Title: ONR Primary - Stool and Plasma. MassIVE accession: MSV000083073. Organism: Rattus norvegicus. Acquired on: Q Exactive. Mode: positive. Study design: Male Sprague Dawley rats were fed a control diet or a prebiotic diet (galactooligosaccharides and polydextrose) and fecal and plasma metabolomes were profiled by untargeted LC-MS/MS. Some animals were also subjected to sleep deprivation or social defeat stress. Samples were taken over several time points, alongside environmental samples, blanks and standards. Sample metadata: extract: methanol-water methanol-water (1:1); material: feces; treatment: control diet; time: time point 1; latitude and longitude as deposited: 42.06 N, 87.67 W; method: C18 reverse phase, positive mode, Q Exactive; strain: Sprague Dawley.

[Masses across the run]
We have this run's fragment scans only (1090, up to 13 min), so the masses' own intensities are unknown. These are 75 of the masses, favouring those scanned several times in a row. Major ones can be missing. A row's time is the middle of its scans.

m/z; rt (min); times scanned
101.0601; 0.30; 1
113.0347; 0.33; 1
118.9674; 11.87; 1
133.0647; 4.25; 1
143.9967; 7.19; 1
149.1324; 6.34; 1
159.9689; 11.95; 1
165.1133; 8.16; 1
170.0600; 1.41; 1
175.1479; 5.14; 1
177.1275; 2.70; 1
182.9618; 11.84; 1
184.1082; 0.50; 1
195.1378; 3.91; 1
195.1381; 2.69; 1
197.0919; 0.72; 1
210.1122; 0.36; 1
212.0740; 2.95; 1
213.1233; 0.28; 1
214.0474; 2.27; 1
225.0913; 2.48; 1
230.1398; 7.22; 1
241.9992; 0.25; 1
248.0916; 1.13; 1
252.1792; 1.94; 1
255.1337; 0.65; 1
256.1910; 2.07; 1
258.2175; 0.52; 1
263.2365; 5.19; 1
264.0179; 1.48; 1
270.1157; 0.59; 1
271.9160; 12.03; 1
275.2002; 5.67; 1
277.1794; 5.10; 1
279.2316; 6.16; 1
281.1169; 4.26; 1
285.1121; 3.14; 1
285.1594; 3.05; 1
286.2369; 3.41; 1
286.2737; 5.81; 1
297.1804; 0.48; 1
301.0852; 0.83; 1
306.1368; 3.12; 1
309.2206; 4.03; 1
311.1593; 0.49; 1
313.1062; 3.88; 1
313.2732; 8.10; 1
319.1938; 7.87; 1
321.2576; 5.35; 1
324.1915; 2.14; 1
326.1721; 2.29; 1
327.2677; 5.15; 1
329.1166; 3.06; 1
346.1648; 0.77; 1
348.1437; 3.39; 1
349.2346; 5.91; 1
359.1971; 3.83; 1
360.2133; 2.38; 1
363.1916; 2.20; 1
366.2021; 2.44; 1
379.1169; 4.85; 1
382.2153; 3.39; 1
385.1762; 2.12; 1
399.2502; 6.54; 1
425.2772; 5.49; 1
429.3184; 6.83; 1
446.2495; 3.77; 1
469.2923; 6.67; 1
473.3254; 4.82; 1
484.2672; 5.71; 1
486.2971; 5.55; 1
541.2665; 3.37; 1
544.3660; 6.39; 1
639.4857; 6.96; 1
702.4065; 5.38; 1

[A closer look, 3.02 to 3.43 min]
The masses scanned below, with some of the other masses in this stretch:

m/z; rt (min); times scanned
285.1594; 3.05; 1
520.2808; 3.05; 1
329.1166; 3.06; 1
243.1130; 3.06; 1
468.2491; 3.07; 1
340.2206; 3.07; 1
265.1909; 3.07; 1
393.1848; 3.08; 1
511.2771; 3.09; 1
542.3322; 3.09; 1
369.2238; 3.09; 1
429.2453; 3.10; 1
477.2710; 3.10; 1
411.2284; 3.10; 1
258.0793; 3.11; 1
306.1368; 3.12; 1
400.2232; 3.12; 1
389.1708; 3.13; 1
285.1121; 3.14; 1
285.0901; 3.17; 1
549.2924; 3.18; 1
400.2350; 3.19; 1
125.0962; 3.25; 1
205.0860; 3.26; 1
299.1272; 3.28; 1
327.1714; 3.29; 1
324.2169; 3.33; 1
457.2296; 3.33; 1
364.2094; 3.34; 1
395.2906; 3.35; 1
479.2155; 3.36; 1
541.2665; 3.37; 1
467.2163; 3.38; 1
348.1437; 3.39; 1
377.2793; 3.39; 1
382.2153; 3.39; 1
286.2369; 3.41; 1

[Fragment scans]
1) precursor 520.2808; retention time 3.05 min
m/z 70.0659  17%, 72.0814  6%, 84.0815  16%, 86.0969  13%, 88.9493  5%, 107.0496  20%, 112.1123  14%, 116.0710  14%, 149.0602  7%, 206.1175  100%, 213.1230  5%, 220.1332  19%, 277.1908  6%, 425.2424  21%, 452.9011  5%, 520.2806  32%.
Ion C22H42N5O7S+, likely [M+H]+ of C22H41N5O7S; structure open. A better scan would help confirm this.
Annotated peaks: 520.2806: C22H42N5O7S+ (precursor) | 425.2424: C17H37N4O6S+ (C5H5NO lost) | 277.1908: C16H25N2O2+ | 220.1332: C13H18NO2+ | 213.1230: C10H17N2O3+ | 206.1175: C12H16NO2+ | 149.0602: C9H9O2+ | 116.0710: C5H10NO2+ | 112.1123: C7H14N+ | 107.0496: C7H7O+ | 86.0969: C5H12N+ | 84.0815: C5H10N+ | 72.0814: C4H10N+ | 70.0659: C4H8N+

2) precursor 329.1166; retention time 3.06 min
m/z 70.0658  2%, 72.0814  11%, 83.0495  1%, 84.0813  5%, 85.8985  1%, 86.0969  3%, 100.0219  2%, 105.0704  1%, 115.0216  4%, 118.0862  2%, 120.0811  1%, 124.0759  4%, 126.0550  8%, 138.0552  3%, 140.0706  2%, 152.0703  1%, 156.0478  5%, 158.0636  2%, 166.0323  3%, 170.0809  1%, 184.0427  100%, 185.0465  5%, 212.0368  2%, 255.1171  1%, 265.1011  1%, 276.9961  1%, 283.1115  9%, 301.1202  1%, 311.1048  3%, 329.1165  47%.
Ion formula probably C14H21N2O5S+.
Annotated peaks: 329.1165: C14H21N2O5S+ (precursor) | 283.1115: C13H19N2O3S+ (CH2O2 lost) | 184.0427: C8H10NO2S+ | 156.0478: C7H10NOS+ | 126.0550: C6H8NO2+ | 84.0813: C5H10N+ | 72.0814: C4H10N+

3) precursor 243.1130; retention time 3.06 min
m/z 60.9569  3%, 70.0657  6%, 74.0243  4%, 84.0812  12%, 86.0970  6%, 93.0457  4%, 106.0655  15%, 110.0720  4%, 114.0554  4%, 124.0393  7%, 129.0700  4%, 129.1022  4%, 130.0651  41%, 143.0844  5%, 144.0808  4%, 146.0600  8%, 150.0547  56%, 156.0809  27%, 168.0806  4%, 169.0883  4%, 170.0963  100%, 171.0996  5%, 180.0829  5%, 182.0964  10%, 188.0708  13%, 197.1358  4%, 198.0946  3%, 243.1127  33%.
Ion formula probably C14H15N2O2+.
Possible structures for C14H14N2O2 [M+H]+ (probability): C=CC1NC(C(=O)O)Cc2c1[nH]c1ccccc21 (in silico): 13% | something else: 87%
Annotated peaks: 243.1127: C14H15N2O2+ (precursor) | 188.0708: C11H10NO2+ (C3H5N lost) | 182.0964: C13H12N+ (CH3NO2 lost) | 170.0963: C12H12N+ (C2H3NO2 lost) | 168.0806: C12H10N+ (C2H5NO2 lost) | 156.0809: C11H10N+ (C3H5NO2 lost) | 150.0547: C8H8NO2+ (C6H7N lost) | 146.0600: C9H8NO+ (C5H7NO lost) | 130.0651: C9H8N+ | 124.0393: C6H6NO2+ | 106.0655: C7H8N+ | 84.0812: C5H10N+ | 70.0657: C4H8N+

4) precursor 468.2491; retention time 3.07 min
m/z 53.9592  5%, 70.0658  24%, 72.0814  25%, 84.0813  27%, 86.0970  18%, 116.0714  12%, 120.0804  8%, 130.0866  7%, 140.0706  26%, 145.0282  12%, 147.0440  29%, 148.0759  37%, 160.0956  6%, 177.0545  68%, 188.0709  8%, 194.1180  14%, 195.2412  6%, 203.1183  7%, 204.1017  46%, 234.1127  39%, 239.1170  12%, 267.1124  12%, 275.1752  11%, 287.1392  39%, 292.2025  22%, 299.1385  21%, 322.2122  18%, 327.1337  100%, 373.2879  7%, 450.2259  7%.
Ion C26H34N3O5+, likely [M+H]+ of C26H33N3O5; structure open.
Possible structures for C26H33N3O5 [M+H]+ (probability): COc1cc(C=CC(=O)NCCCN(CCCCN)C(=O)C=Cc2ccc(O)cc2)ccc1O: 22% | COc1cc(C=CC(=O)N(CCCCN)CCCNC(=O)C=Cc2ccc(O)cc2)ccc1O: 21% | COc1cc(C=CC(=O)N(CCCN)CCCCNC(=O)C=Cc2ccc(O)cc2)ccc1O: 5% | COc1cc(C=CC(=O)NCCCCNCCCNC(=O)C=Cc2ccc(O)cc2)ccc1O: 3% | something else: 49%
Annotated peaks: 327.1337: C18H19N2O4+ | 322.2122: C17H28N3O3+ | 292.2025: C16H26N3O2+ | 287.1392: C16H19N2O3+ | 275.1752: C16H23N2O2+ | 267.1124: C16H15N2O2+ | 234.1127: C13H16NO3+ | 204.1017: C12H14NO2+ | 203.1183: C12H15N2O+ | 194.1180: C11H16NO2+ | 188.0709: C11H10NO2+ | 177.0545: C10H9O3+ | 148.0759: C9H10NO+ | 147.0440: C9H7O2+ | 145.0282: C9H5O2+ | 140.0706: C7H10NO2+ | 130.0866: C6H12NO2+ | 120.0804: C8H10N+ | 116.0714: C5H10NO2+ | 86.0970: C5H12N+ | 84.0813: C5H10N+ | 72.0814: C4H10N+ | 70.0658: C4H8N+

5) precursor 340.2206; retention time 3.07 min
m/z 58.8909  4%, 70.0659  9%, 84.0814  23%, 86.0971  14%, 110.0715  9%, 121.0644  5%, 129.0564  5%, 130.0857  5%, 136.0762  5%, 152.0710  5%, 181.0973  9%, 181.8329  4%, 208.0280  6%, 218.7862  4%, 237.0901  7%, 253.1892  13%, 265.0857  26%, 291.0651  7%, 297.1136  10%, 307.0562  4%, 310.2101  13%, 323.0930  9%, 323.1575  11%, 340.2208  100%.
Ion C15H31N3NaO4+, likely [M+Na]+ of C15H31N3O4; structure open. This ion alone may not settle the call.
Annotated peaks: 340.2208: C15H31N3NaO4+ (precursor) | 310.2101: C14H29N3NaO3+ (CH2O lost) | 253.1892: C12H26N2NaO2+ (C3H5NO2 lost) | 181.0973: C9H13N2O2+ | 152.0710: C8H10NO2+ | 136.0762: C8H10NO+ | 130.0857: C6H12NO2+ | 121.0644: C8H9O+ | 110.0715: C5H8N3+ | 86.0971: C5H12N+ | 84.0814: C5H10N+ | 70.0659: C4H8N+

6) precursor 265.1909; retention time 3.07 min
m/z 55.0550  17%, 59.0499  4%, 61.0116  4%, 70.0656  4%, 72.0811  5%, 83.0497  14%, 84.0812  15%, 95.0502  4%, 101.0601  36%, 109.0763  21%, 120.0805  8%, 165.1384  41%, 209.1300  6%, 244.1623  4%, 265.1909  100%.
Ion formula probably C15H25N2O2+.
Annotated peaks: 265.1909: C15H25N2O2+ (precursor) | 165.1384: C10H17N2+ | 120.0805: C8H10N+ | 109.0763: C6H9N2+ | 101.0601: C5H9O2+ | 95.0502: C6H7O+ | 84.0812: C5H10N+ | 83.0497: C5H7O+ | 72.0811: C4H10N+ | 70.0656: C4H8N+ | 59.0499: C3H7O+ | 55.0550: C4H7+

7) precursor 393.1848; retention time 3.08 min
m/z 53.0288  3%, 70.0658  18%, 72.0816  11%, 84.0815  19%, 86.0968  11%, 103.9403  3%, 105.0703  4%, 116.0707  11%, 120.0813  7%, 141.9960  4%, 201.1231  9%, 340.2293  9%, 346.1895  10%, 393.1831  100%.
Small ions: 120.0813 C8H10N+, 116.0707 C5H10NO2+, 105.0703 C8H9+, 86.0968 C5H12N+, 70.0658 C4H8N+.

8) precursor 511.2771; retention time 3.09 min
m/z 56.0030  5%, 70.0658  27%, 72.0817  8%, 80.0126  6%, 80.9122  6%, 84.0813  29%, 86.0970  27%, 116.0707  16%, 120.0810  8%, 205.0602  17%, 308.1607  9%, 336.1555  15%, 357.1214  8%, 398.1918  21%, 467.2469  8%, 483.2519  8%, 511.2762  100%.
Small ions: 120.0810 C8H10N+, 116.0707 C5H10NO2+, 86.0970 C5H12N+, 84.0813 C5H10N+.

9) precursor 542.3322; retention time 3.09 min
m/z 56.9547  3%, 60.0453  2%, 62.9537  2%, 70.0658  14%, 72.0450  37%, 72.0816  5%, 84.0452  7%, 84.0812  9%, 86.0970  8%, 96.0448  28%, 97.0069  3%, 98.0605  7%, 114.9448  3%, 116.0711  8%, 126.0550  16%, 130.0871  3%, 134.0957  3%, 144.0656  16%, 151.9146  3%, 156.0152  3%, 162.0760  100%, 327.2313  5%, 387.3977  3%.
Tentative formulas, best first: C28H48NO9+ 0.73. Assuming C28H48NO9+: fragments: 162.0760 C6H12NO4+, 144.0656 C6H10NO3+, 126.0550 C6H8NO2+, 116.0711 C5H10NO2+, 98.0605 C5H8NO+, 96.0448 C5H6NO+, 86.0970 C5H12N+, 84.0812 C5H10N+, 84.0452 C4H6NO+, 72.0816 C4H10N+, 72.0450 C3H6NO+, 70.0658 C4H8N+.

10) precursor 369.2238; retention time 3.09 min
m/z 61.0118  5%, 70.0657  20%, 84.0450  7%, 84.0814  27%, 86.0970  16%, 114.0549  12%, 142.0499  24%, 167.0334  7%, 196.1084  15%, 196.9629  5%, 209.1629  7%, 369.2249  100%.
Small ions: 142.0499 C6H8NO3+, 114.0549 C5H8NO2+, 86.0970 C5H12N+, 84.0814 C5H10N+, 84.0450 C4H6NO+, 70.0657 C4H8N+.

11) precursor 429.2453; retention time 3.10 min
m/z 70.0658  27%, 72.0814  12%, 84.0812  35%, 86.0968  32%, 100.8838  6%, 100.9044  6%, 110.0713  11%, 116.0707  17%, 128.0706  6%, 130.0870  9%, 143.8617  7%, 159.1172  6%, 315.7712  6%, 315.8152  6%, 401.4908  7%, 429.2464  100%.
Small ions: 159.1172 C12H15+, 130.0870 C6H12NO2+, 128.0706 C6H10NO2+, 116.0707 C5H10NO2+, 110.0713 C5H8N3+, 86.0968 C5H12N+, 84.0812 C5H10N+, 72.0814 C4H10N+, 70.0658 C4H8N+. Tentative formulas, best first: C18H33N6O6+ 0.28.

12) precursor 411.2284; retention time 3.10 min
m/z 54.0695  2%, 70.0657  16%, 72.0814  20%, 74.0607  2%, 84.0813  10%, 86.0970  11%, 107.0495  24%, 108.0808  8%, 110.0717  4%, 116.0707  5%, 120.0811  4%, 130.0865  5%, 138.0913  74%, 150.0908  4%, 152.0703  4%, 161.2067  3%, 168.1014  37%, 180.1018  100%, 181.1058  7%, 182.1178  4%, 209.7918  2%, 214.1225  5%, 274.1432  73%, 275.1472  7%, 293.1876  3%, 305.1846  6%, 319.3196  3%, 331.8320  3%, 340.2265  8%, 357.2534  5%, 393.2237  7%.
Ion C24H31N2O4+, likely [M+H]+ of C24H30N2O4; structure open.
Annotated peaks: 214.1225: C14H16NO+ | 182.1178: C10H16NO2+ | 180.1018: C10H14NO2+ | 168.1014: C9H14NO2+ | 150.0908: C9H12NO+ | 138.0913: C8H12NO+ | 130.0865: C6H12NO2+ | 116.0707: C5H10NO2+ | 108.0808: C7H10N+ | 107.0495: C7H7O+ | 86.0970: C5H12N+ | 84.0813: C5H10N+ | 72.0814: C4H10N+ | 70.0657: C4H8N+

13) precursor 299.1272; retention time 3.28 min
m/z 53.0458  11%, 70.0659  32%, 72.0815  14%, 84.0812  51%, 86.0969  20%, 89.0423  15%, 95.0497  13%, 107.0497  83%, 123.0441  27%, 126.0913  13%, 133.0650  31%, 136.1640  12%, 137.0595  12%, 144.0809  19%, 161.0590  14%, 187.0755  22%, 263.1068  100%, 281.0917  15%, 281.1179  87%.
Losses from the precursor: H2O to 281.1179, 2 H2O to 263.1068. Small ions: 144.0809 C10H10N+, 126.0913 C7H12NO+, 123.0441 C7H7O2+, 107.0497 C7H7O+, 95.0497 C6H7O+, 86.0969 C5H12N+, 84.0812 C5H10N+, 72.0815 C4H10N+.

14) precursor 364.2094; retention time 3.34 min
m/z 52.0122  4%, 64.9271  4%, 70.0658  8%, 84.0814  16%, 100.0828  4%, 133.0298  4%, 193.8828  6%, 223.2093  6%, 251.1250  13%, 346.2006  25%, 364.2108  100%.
Ion formula probably C18H31NNaO5+.
Annotated peaks: 364.2108: C18H31NNaO5+ (precursor) | 346.2006: C18H29NNaO4+ (H2O lost) | 251.1250: C12H20NaO4+ | 84.0814: C5H10N+ | 70.0658: C4H8N+

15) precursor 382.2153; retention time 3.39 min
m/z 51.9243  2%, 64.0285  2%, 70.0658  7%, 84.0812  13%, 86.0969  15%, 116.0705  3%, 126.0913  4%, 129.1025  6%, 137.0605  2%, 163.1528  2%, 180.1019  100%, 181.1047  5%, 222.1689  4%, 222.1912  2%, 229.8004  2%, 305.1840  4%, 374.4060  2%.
Tentative formulas, best first: C19H32N3O3S+ 0.83. If right, neutral C19H31N3O3S, [M+H]+. Assuming C19H32N3O3S+: fragment formulas: 180.1019 C10H14NO2+, 129.1025 C6H13N2O+, 86.0969 C5H12N+, 84.0812 C5H10N+, 70.0658 C4H8N+.

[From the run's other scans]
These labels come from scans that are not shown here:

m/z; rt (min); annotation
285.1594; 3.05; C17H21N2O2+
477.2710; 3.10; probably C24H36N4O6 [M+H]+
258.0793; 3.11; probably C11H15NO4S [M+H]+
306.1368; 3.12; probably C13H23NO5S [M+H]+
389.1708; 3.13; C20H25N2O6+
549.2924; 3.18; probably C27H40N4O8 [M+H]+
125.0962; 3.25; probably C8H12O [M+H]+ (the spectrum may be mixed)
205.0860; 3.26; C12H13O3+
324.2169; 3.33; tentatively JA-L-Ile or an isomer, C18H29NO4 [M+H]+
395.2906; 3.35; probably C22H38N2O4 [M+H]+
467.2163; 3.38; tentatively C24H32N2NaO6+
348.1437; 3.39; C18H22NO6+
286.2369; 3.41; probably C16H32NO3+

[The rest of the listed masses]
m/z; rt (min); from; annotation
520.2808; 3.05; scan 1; probably C22H41N5O7S [M+H]+
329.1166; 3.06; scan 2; tentatively C14H21N2O5S+
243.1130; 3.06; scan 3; tentatively C14H15N2O2+
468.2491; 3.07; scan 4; probably C26H33N3O5 [M+H]+
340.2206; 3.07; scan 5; probably C15H31N3O4 [M+Na]+
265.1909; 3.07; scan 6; tentatively C15H25N2O2+
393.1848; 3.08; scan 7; no label
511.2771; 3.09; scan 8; no label
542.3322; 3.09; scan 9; no label
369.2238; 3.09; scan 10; no label
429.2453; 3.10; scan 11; no label
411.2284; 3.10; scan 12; probably C24H30N2O4 [M+H]+
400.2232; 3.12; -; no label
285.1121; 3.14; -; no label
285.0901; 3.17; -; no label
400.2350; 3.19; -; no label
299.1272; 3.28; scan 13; no label
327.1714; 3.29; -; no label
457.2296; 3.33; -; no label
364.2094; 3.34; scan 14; tentatively C18H31NNaO5+
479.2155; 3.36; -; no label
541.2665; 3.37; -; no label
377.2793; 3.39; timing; probably [M+H-H2O]+ of the molecule that gives 395.2906 (C22H38N2O4)
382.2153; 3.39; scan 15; no label

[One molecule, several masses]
- At 3.35 min, 2 masses probably come from one molecule, C22H38N2O4: 395.2906 [M+H]+ and 377.2793 [M+H-H2O]+.